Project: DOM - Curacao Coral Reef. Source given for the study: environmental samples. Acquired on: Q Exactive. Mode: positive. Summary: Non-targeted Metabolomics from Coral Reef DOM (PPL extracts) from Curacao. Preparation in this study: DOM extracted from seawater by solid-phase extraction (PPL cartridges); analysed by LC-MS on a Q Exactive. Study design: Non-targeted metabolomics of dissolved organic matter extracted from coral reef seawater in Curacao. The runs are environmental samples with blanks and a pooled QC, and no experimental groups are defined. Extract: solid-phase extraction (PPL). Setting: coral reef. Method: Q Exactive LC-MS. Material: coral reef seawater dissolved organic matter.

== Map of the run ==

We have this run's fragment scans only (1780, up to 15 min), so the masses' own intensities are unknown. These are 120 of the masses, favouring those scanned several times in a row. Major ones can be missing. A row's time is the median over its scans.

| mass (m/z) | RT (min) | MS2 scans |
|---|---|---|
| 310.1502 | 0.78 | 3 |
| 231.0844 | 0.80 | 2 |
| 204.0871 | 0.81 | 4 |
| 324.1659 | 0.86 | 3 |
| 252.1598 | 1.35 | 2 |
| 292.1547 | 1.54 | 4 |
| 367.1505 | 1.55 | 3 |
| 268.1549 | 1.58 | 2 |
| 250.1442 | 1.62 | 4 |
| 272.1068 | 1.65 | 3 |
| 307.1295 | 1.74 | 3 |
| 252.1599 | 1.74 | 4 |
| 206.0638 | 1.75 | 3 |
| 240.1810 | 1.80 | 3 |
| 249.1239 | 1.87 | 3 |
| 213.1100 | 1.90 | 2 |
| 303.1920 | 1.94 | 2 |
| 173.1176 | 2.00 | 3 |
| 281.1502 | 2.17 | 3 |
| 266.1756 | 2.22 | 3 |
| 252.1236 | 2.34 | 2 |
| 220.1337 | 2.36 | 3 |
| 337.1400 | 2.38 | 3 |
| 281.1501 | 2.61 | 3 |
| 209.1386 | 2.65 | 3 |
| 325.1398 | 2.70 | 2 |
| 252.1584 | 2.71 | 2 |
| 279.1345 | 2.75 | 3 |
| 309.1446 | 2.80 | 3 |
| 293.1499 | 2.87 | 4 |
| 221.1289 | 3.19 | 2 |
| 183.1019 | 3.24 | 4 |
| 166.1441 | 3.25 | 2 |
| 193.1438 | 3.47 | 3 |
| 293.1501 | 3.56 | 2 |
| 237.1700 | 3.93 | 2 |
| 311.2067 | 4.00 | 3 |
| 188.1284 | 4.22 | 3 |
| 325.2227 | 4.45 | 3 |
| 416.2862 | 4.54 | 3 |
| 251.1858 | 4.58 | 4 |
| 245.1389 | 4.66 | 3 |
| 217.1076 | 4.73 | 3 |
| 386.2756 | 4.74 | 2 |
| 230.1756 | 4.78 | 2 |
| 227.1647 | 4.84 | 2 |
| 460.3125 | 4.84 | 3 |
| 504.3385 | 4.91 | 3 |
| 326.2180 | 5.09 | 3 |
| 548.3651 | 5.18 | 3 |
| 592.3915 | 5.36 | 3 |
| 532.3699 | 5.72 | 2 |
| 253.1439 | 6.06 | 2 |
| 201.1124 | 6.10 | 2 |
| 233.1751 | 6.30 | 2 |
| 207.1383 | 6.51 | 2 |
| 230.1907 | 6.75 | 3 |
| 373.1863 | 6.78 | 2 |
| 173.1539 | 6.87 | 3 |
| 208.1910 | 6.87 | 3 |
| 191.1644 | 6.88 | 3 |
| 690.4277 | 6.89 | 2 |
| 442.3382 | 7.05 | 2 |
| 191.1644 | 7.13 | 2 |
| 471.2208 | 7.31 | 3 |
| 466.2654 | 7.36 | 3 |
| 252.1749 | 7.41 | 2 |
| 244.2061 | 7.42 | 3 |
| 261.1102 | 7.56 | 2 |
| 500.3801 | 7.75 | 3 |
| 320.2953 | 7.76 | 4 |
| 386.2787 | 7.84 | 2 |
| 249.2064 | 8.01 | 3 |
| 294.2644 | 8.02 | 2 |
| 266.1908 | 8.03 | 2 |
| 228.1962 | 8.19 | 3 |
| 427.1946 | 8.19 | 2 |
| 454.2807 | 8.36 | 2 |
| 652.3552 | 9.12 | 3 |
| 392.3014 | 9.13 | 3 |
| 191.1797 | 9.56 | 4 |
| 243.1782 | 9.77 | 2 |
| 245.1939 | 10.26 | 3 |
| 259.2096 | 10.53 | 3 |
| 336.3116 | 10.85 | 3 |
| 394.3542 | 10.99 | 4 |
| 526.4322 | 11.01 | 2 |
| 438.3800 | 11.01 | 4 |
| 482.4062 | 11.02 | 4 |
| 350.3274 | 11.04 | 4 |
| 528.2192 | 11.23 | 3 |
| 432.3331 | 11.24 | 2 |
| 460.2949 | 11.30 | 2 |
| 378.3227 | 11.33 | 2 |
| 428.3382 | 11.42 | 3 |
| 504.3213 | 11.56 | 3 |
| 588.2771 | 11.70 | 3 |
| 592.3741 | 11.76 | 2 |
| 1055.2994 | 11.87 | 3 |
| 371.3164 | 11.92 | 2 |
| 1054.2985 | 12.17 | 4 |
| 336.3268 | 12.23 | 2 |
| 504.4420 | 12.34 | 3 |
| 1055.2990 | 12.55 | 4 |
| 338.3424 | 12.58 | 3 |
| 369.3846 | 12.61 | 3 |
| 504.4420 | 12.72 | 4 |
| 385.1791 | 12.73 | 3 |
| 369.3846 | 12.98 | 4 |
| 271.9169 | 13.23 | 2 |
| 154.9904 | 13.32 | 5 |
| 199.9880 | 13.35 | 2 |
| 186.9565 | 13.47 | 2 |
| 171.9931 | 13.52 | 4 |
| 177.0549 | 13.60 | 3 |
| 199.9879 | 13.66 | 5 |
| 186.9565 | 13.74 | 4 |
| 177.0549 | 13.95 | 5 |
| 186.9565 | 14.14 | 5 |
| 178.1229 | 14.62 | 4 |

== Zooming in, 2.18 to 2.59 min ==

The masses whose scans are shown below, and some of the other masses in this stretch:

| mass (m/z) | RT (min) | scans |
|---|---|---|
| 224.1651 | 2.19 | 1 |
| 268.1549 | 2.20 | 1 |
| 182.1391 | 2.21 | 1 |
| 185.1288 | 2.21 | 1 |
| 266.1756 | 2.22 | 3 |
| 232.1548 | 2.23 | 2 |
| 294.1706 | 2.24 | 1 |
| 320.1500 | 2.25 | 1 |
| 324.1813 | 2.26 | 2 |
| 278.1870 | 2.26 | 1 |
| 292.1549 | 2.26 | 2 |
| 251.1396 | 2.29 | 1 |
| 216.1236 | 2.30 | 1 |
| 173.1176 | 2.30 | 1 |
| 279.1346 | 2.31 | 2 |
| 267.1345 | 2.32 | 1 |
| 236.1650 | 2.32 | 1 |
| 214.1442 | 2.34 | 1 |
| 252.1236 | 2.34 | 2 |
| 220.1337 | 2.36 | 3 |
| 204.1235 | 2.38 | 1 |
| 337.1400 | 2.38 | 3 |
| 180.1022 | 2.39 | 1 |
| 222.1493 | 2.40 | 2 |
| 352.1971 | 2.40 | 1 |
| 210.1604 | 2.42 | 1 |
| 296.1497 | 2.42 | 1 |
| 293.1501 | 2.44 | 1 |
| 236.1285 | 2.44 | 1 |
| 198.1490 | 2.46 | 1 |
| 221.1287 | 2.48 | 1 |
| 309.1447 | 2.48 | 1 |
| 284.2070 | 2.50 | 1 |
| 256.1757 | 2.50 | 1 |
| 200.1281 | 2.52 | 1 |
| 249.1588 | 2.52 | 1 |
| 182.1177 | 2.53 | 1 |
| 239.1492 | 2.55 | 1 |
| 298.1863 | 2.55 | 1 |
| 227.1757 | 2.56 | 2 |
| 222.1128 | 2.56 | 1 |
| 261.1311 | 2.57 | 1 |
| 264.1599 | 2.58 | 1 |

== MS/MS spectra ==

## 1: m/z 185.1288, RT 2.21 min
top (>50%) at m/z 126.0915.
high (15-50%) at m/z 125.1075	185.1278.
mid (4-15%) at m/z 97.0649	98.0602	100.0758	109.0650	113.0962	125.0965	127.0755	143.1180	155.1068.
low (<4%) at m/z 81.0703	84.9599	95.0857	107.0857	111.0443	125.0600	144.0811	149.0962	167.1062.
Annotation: The ion is C9H17N2O2+. Confidence 1.00.
Annotated peaks:
  97.0649 C6H9O+ loss of C3H8N2O
  98.0602 C5H8NO+ loss of C4H9NO
  100.0758 C5H10NO+ loss of C4H7NO
  109.0650 C7H9O+ loss of C2H8N2O
  113.0962 C7H13O+ loss of C2H4N2O
  125.0965 C8H13O+ loss of CH4N2O
  125.1075 C7H13N2+ loss of C2H4O2
  126.0915 C7H12NO+ loss of C2H5NO
  127.0755 C7H11O2+ loss of C2H6N2
  143.1180 C7H15N2O+ loss of C2H2O
  185.1278 precursor

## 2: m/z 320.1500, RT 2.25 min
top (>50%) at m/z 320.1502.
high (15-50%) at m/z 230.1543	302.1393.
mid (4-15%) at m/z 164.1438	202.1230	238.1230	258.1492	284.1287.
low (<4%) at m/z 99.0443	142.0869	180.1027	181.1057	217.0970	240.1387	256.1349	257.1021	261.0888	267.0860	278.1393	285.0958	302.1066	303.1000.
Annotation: Ion C17H22NO5+, likely [M+H]+ of C17H21NO5; structure open. Confidence 0.96.
Annotated peaks:
  99.0443 C5H7O2+
  142.0869 C7H12NO2+
  164.1438 C11H18N+
  180.1027 C10H14NO2+
  202.1230 C13H16NO+
  230.1543 C15H20NO+ loss of C2H2O4
  238.1230 C16H16NO+
  240.1387 C16H18NO+ loss of CH4O4
  258.1492 C16H20NO2+ loss of CH2O3
  278.1393 C15H20NO4+ loss of C2H2O
  284.1287 C17H18NO3+ loss of 2 H2O
  302.1393 C17H20NO4+ loss of H2O
  320.1502 precursor

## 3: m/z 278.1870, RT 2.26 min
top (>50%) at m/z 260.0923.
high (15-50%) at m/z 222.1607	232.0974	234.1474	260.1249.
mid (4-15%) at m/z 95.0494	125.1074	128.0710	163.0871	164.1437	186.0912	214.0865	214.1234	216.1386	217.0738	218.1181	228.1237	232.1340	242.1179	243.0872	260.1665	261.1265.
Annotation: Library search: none. No confident formula. Low-mass fragments fit 164.1437 C11H18N+, 128.0710 C6H10NO2+, 125.1074 C7H13N2+, 95.0494 C6H7O+.

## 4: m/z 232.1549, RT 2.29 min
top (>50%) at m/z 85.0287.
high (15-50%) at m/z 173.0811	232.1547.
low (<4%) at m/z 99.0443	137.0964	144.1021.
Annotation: Lipid: CAR 4:0 (C11H21NO4, [M+H]+). The spectrum gives chain length, not branching or attachment site.
Annotated peaks:
  85.0287 C4H5O2+
  173.0811 C8H13O4+ loss of C3H9N
  232.1547 precursor

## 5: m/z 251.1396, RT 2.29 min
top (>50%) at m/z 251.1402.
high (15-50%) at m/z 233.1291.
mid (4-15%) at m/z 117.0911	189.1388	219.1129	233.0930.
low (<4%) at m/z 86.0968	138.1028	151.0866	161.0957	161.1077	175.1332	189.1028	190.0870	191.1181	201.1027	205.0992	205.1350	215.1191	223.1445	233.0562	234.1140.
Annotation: The ion is C13H19N2O3+. Confidence 0.95.
Annotated peaks:
  86.0968 C5H12N+
  117.0911 C6H13O2+
  151.0866 C8H11N2O+
  161.0957 C11H13O+ loss of C2H6N2O2
  161.1077 C10H13N2+ loss of C3H6O3
  189.1028 C11H13N2O+ loss of C2H6O2
  189.1388 C12H17N2+ loss of CH2O3
  190.0870 C11H12NO2+ loss of C2H7NO
  191.1181 C11H15N2O+ loss of C2H4O2
  201.1027 C12H13N2O+
  215.1191 C13H15N2O+ loss of 2 H2O
  219.1129 C12H15N2O2+ loss of CH4O
  223.1445 C12H19N2O2+ loss of CO
  233.1291 C13H17N2O2+ loss of H2O
  251.1402 precursor

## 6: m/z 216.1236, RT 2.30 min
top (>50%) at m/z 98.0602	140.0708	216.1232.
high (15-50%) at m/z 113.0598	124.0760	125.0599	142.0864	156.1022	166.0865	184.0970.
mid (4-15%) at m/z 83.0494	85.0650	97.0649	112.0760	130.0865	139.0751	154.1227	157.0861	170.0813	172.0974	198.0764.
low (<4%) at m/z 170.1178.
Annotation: The ion is C10H18NO4+. Confidence 1.00.
Annotated peaks:
  83.0494 C5H7O+
  85.0650 C5H9O+
  97.0649 C6H9O+
  98.0602 C5H8NO+
  112.0760 C6H10NO+
  113.0598 C6H9O2+
  124.0760 C7H10NO+ loss of C3H8O3
  125.0599 C7H9O2+ loss of C3H9NO2
  130.0865 C6H12NO2+ loss of C4H6O2
  139.0751 C8H11O2+ loss of C2H7NO2
  140.0708 C7H10NO2+ loss of C3H8O2
  142.0864 C7H12NO2+ loss of C3H6O2
  154.1227 C9H16NO+ loss of CH2O3
  156.1022 C8H14NO2+ loss of C2H4O2
  157.0861 C8H13O3+ loss of C2H5NO
  166.0865 C9H12NO2+
  170.0813 C8H12NO3+ loss of C2H6O
  170.1178 C9H16NO2+ loss of CH2O2
  172.0974 C8H14NO3+ loss of C2H4O
  184.0970 C9H14NO3+ loss of CH4O
  216.1232 precursor

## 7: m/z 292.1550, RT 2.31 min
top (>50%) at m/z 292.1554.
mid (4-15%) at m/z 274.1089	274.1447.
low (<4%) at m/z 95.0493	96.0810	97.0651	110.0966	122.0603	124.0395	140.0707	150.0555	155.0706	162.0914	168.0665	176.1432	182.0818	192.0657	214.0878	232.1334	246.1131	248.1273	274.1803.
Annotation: The ion is C16H22NO4+. Confidence 0.99.
Annotated peaks:
  95.0493 C6H7O+
  96.0810 C6H10N+
  97.0651 C6H9O+
  110.0966 C7H12N+
  122.0603 C7H8NO+
  124.0395 C6H6NO2+
  140.0707 C7H10NO2+
  150.0555 C8H8NO2+
  155.0706 C8H11O3+
  162.0914 C10H12NO+
  168.0665 C8H10NO3+
  176.1432 C12H18N+
  182.0818 C9H12NO3+
  192.0657 C10H10NO3+
  232.1334 C14H18NO2+ loss of C2H4O2
  246.1131 C14H16NO3+ loss of C2H6O
  274.1447 C16H20NO3+ loss of H2O
  292.1554 precursor

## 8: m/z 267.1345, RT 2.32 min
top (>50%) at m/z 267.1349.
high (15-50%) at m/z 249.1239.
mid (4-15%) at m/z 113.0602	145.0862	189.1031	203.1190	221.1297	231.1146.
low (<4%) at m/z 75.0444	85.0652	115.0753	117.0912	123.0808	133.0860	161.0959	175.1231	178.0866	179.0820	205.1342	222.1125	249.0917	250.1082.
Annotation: Ion C13H19N2O4+, likely [M+H]+ of C13H18N2O4; structure open. Confidence 0.71.
Annotated peaks:
  75.0444 C3H7O2+
  113.0602 C6H9O2+
  117.0912 C6H13O2+
  123.0808 C8H11O+
  133.0860 C6H13O3+
  145.0862 C7H13O3+
  179.0820 C9H11N2O2+ loss of C4H8O2
  189.1031 C11H13N2O+ loss of C2H6O3
  203.1190 C12H15N2O+ loss of CH2O2 + H2O
  221.1297 C12H17N2O2+ loss of CH2O2
  249.1239 C13H17N2O3+ loss of H2O
  250.1082 C13H16NO4+ loss of NH3
  267.1349 precursor

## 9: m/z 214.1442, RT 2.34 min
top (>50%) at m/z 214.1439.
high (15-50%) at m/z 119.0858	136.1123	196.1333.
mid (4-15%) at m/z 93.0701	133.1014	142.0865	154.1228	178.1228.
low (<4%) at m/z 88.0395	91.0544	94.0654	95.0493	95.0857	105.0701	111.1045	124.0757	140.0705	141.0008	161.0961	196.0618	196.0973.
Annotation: The ion is C11H20NO3+. Confidence 1.00.
Annotated peaks:
  88.0395 C3H6NO2+
  91.0544 C7H7+
  93.0701 C7H9+
  94.0654 C6H8N+
  95.0493 C6H7O+
  95.0857 C7H11+
  105.0701 C8H9+
  119.0858 C9H11+
  124.0757 C7H10NO+ loss of C4H10O2
  133.1014 C10H13+
  136.1123 C9H14N+ loss of C2H6O3
  140.0705 C7H10NO2+ loss of C4H10O
  142.0865 C7H12NO2+ loss of C4H8O
  154.1228 C9H16NO+ loss of C2H4O2
  161.0961 C11H13O+ loss of 2 H2O + NH3
  178.1228 C11H16NO+ loss of 2 H2O
  196.1333 C11H18NO2+ loss of H2O
  214.1439 precursor

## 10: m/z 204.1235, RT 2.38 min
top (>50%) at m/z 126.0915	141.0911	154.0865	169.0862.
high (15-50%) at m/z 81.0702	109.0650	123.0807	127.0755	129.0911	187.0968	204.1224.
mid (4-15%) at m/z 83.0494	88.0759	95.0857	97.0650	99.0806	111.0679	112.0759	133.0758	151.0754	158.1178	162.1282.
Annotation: The ion is C9H18NO4+. Confidence 1.00.
Annotated peaks:
  81.0702 C6H9+
  83.0494 C5H7O+
  95.0857 C7H11+
  97.0650 C6H9O+
  99.0806 C6H11O+
  109.0650 C7H9O+
  123.0807 C8H11O+
  127.0755 C7H11O2+ loss of C2H7NO2
  129.0911 C7H13O2+ loss of C2H5NO2
  141.0911 C8H13O2+ loss of CH5NO2
  151.0754 C9H11O2+ loss of 2 H2O + NH3
  154.0865 C8H12NO2+
  158.1178 C8H16NO2+ loss of CH2O2
  169.0862 C9H13O3+ loss of H2O + NH3
  187.0968 C9H15O4+ loss of NH3
  204.1224 precursor

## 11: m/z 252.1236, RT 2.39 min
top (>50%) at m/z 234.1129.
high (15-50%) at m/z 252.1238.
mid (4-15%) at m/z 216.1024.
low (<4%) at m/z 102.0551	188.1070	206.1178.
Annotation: Ion C13H18NO4+, likely [M+H]+ of C13H17NO4; structure open. Confidence 0.96.
Annotated peaks:
  216.1024 C13H14NO2+ loss of 2 H2O
  234.1129 C13H16NO3+ loss of H2O
  252.1238 precursor

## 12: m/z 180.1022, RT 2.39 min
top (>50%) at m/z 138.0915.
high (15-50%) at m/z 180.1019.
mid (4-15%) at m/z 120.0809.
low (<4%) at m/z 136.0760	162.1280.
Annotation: The ion is C10H14NO2+. Confidence 1.00.
Annotated peaks:
  120.0809 C8H10N+ loss of C2H4O2
  138.0915 C8H12NO+ loss of C2H2O
  180.1019 precursor

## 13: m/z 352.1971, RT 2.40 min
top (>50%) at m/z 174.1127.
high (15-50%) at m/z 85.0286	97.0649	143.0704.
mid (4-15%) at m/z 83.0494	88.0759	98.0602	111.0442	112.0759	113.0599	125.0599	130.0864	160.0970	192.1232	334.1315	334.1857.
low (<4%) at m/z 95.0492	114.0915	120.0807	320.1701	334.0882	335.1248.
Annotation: Best ion formula, uncertain: C15H30NO8+. Confidence 0.90.
Annotated peaks:
  83.0494 C5H7O+
  85.0286 C4H5O2+
  88.0759 C4H10NO+
  97.0649 C6H9O+
  98.0602 C5H8NO+
  111.0442 C6H7O2+
  112.0759 C6H10NO+
  113.0599 C6H9O2+
  125.0599 C7H9O2+
  130.0864 C6H12NO2+
  143.0704 C7H11O3+
  160.0970 C7H14NO3+
  174.1127 C8H16NO3+
  192.1232 C8H18NO4+
  334.1857 C15H28NO7+ loss of H2O

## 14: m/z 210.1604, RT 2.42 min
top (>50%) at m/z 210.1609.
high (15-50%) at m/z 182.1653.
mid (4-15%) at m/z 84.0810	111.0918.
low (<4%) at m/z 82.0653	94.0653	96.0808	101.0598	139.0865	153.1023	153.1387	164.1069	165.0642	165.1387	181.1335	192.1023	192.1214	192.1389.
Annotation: Ion C11H20N3O+, likely [M+H]+ of C11H19N3O; structure open. Confidence 0.72. Likely class: Carboxylic acids and derivatives.
Annotated peaks:
  84.0810 C5H10N+
  111.0918 C6H11N2+ loss of C5H9NO
  139.0865 C7H11N2O+ loss of C4H9N
  153.1023 C8H13N2O+ loss of C3H7N
  153.1387 C9H17N2+ loss of C2H3NO
  165.1387 C10H17N2+ loss of CH3NO
  181.1335 C10H17N2O+ loss of CH3N
  182.1653 C10H20N3+ loss of CO
  210.1609 precursor

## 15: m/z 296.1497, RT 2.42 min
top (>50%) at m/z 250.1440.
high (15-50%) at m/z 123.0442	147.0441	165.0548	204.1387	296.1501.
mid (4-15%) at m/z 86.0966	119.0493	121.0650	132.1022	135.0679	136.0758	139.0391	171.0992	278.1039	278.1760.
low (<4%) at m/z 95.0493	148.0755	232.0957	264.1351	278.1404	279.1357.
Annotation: Ion C15H22NO5+, likely [M+H]+ of C15H21NO5; structure open. Confidence 0.99. Likely class: Carboxylic acids and derivatives.
Annotated peaks:
  86.0966 C5H12N+
  119.0493 C8H7O+
  121.0650 C8H9O+
  123.0442 C7H7O2+
  132.1022 C6H14NO2+
  136.0758 C8H10NO+
  139.0391 C7H7O3+
  147.0441 C9H7O2+
  165.0548 C9H9O3+
  204.1387 C13H18NO+ loss of C2H4O4
  250.1440 C14H20NO3+ loss of CH2O2
  296.1501 precursor
Possible structures for C15H21NO5 [M+H]+ (probability):
  CC(C)CC(NC(Cc1ccc(O)cc1)C(=O)O)C(=O)O, p=0.11
  something else, p=0.89

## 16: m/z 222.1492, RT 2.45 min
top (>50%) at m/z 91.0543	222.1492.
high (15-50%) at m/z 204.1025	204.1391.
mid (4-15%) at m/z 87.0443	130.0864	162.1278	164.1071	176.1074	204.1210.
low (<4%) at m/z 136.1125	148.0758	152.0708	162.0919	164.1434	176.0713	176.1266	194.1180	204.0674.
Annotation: The ion is C13H20NO2+. Confidence 1.00.
Annotated peaks:
  87.0443 C4H7O2+
  91.0543 C7H7+
  130.0864 C6H12NO2+ loss of C7H8
  136.1125 C9H14N+ loss of C4H6O2
  162.1278 C11H16N+ loss of C2H4O2
  164.1071 C10H14NO+ loss of C3H6O
  164.1434 C11H18N+ loss of C2H2O2
  176.1074 C11H14NO+ loss of C2H6O
  194.1180 C11H16NO2+ loss of C2H4
  204.1391 C13H18NO+ loss of H2O
  222.1492 precursor

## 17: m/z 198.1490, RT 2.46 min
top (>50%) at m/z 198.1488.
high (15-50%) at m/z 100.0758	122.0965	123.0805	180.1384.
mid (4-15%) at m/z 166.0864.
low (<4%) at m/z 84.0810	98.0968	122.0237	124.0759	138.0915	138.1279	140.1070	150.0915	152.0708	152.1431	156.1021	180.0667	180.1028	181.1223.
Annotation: The ion is C11H20NO2+. Confidence 0.96.
Annotated peaks:
  100.0758 C5H10NO+ loss of C6H10O
  122.0965 C8H12N+ loss of C3H8O2
  123.0805 C8H11O+ loss of C3H9NO
  138.1279 C9H16N+ loss of C2H4O2
  140.1070 C8H14NO+ loss of C3H6O
  152.1431 C10H18N+ loss of CH2O2
  180.1384 C11H18NO+ loss of H2O
  181.1223 C11H17O2+ loss of NH3
  198.1488 precursor

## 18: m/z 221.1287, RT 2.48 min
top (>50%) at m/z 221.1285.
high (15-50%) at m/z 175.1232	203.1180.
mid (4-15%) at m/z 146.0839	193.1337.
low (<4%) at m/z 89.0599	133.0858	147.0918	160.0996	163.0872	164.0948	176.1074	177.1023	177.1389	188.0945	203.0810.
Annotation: Ion C12H17N2O2+, likely [M+H]+ of C12H16N2O2; structure open. Confidence 0.76.
Annotated peaks:
  146.0839 C9H10N2+•
  175.1232 C11H15N2+ loss of CH2O2
  193.1337 C11H17N2O+ loss of CO
  203.1180 C12H15N2O+ loss of H2O
  221.1285 precursor

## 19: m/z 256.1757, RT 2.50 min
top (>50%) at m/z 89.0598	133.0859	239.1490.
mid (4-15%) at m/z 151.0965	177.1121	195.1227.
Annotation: C10H22O6, seen as [M+NH4]+; assigned to pentaethylene glycol, OCCOCCOCCOCCOCCO. Confidence 0.91. Likely class: Organooxygen compounds.
Annotated peaks:
  89.0598 C4H9O2+
  133.0859 C6H13O3+
  151.0965 C6H15O4+
  177.1121 C8H17O4+
  195.1227 C8H19O5+ loss of C2H7NO
  239.1490 C10H23O6+ loss of NH3
Possible structures for C10H22O6 [M+NH4]+ (probability):
  pentaethylene glycol, OCCOCCOCCOCCOCCO, p=0.91
  something else, p=0.09

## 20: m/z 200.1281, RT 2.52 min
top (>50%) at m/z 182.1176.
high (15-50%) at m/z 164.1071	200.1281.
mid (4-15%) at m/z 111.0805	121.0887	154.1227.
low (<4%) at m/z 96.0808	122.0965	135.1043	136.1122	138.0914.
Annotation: The ion is C10H18NO3+. Confidence 0.99.
Annotated peaks:
  111.0805 C7H11O+ loss of C3H7NO2
  154.1227 C9H16NO+ loss of CH2O2
  164.1071 C10H14NO+ loss of 2 H2O
  182.1176 C10H16NO2+ loss of H2O
  200.1281 precursor

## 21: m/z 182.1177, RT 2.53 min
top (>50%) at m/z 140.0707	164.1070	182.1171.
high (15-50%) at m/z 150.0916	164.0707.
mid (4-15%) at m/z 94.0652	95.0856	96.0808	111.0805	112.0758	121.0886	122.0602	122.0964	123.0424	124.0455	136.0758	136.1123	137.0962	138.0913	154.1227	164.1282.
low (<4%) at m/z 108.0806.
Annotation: The ion is C10H16NO2+. Confidence 0.97.
Annotated peaks:
  94.0652 C6H8N+ loss of C4H8O2
  95.0856 C7H11+ loss of C3H5NO2
  96.0808 C6H10N+ loss of C4H6O2
  108.0806 C7H10N+ loss of C3H6O2
  111.0805 C7H11O+ loss of C3H5NO
  112.0758 C6H10NO+ loss of C4H6O
  121.0886 C8H11N+•
  122.0602 C7H8NO+ loss of C3H8O
  122.0964 C8H12N+ loss of C2H4O2
  136.0758 C8H10NO+ loss of C2H6O
  136.1123 C9H14N+ loss of CH2O2
  137.0962 C9H13O+ loss of CH3NO
  138.0913 C8H12NO+ loss of C2H4O
  140.0707 C7H10NO2+ loss of C3H6
  150.0916 C9H12NO+ loss of CH4O
  154.1227 C9H16NO+ loss of CO
  164.1070 C10H14NO+ loss of H2O
  182.1171 precursor

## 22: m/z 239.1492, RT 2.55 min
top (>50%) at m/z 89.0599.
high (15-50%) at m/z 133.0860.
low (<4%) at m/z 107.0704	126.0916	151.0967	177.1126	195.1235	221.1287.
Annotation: Comes out with scan 19, and together they fit one molecule, C10H22O6, as [M+NH4]+ there and [M+H]+ here. That would make the ion C10H23O6+.
Annotated peaks:
  89.0599 C4H9O2+
  133.0860 C6H13O3+

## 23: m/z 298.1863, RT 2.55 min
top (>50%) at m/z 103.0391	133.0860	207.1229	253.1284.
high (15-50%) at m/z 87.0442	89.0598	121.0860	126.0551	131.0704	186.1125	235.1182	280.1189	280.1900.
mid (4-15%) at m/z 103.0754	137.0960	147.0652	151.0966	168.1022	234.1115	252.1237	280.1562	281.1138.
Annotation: The ion is C12H28NO7+. Confidence 1.00. Likely class: Carboxylic acids and derivatives.
Annotated peaks:
  87.0442 C4H7O2+
  89.0598 C4H9O2+
  103.0391 C4H7O3+
  103.0754 C5H11O2+
  121.0860 C5H13O3+
  131.0704 C6H11O3+
  133.0860 C6H13O3+
  137.0960 C9H13O+
  147.0652 C6H11O4+
  151.0966 C6H15O4+
  168.1022 C9H14NO2+
  186.1125 C9H16NO3+
  207.1229 C9H19O5+ loss of C3H9NO2
  235.1182 C10H19O6+
  253.1284 C10H21O7+ loss of C2H7N

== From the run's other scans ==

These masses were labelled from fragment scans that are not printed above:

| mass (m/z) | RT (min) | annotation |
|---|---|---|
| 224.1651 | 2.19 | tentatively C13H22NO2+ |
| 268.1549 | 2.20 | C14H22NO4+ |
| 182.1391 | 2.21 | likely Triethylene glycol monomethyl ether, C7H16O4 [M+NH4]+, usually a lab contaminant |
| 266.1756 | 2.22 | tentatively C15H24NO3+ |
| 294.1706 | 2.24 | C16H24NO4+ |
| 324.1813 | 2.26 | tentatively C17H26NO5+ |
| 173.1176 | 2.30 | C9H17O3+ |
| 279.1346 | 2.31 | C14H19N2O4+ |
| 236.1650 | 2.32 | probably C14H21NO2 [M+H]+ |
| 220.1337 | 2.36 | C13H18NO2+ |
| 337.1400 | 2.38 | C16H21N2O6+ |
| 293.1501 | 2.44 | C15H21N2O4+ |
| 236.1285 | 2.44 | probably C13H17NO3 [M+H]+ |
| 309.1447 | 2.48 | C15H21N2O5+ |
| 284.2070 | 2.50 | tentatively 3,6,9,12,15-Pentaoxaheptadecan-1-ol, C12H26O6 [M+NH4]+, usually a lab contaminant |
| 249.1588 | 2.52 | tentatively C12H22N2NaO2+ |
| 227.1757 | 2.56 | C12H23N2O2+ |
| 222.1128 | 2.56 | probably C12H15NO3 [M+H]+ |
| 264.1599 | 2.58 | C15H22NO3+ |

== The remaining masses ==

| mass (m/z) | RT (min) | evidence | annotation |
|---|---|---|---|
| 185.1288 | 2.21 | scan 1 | C9H17N2O2+ |
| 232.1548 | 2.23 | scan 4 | CAR 4:0, C11H21NO4 [M+H]+ |
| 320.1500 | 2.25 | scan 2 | probably C17H21NO5 [M+H]+ |
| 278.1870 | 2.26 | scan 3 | unknown |
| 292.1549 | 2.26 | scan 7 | C16H22NO4+ |
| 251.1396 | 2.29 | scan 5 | C13H19N2O3+ |
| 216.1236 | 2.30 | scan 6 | C10H18NO4+ |
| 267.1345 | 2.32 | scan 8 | probably C13H18N2O4 [M+H]+ |
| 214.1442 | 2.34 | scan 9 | C11H20NO3+ |
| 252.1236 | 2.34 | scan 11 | probably C13H17NO4 [M+H]+ |
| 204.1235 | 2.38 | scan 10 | C9H18NO4+ |
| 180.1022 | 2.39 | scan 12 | C10H14NO2+ |
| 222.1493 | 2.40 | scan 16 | C13H20NO2+ |
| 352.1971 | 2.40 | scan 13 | tentatively C15H30NO8+ |
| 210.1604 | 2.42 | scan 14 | probably C11H19N3O [M+H]+ |
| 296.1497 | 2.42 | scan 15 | probably C15H21NO5 [M+H]+ |
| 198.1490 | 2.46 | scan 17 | C11H20NO2+ |
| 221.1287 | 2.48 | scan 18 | probably C12H16N2O2 [M+H]+ |
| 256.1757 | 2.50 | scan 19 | pentaethylene glycol, C10H22O6 [M+NH4]+, usually a lab contaminant |
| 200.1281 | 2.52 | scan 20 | C10H18NO3+ |
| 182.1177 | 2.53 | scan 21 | C10H16NO2+ |
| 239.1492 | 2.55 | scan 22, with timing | probably [M+H]+ of the molecule that gives 256.1757 (pentaethylene glycol), usually a lab contaminant |
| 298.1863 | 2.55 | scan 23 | C12H28NO7+ |
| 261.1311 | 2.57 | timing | probably [M+Na]+ of the molecule that gives 256.1757 (pentaethylene glycol), usually a lab contaminant |

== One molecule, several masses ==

- At 2.50 min, 3 masses probably come from one molecule, pentaethylene glycol (C10H22O6), usually a lab contaminant: 256.1757 [M+NH4]+, 239.1492 [M+H]+ and 261.1311 [M+Na]+.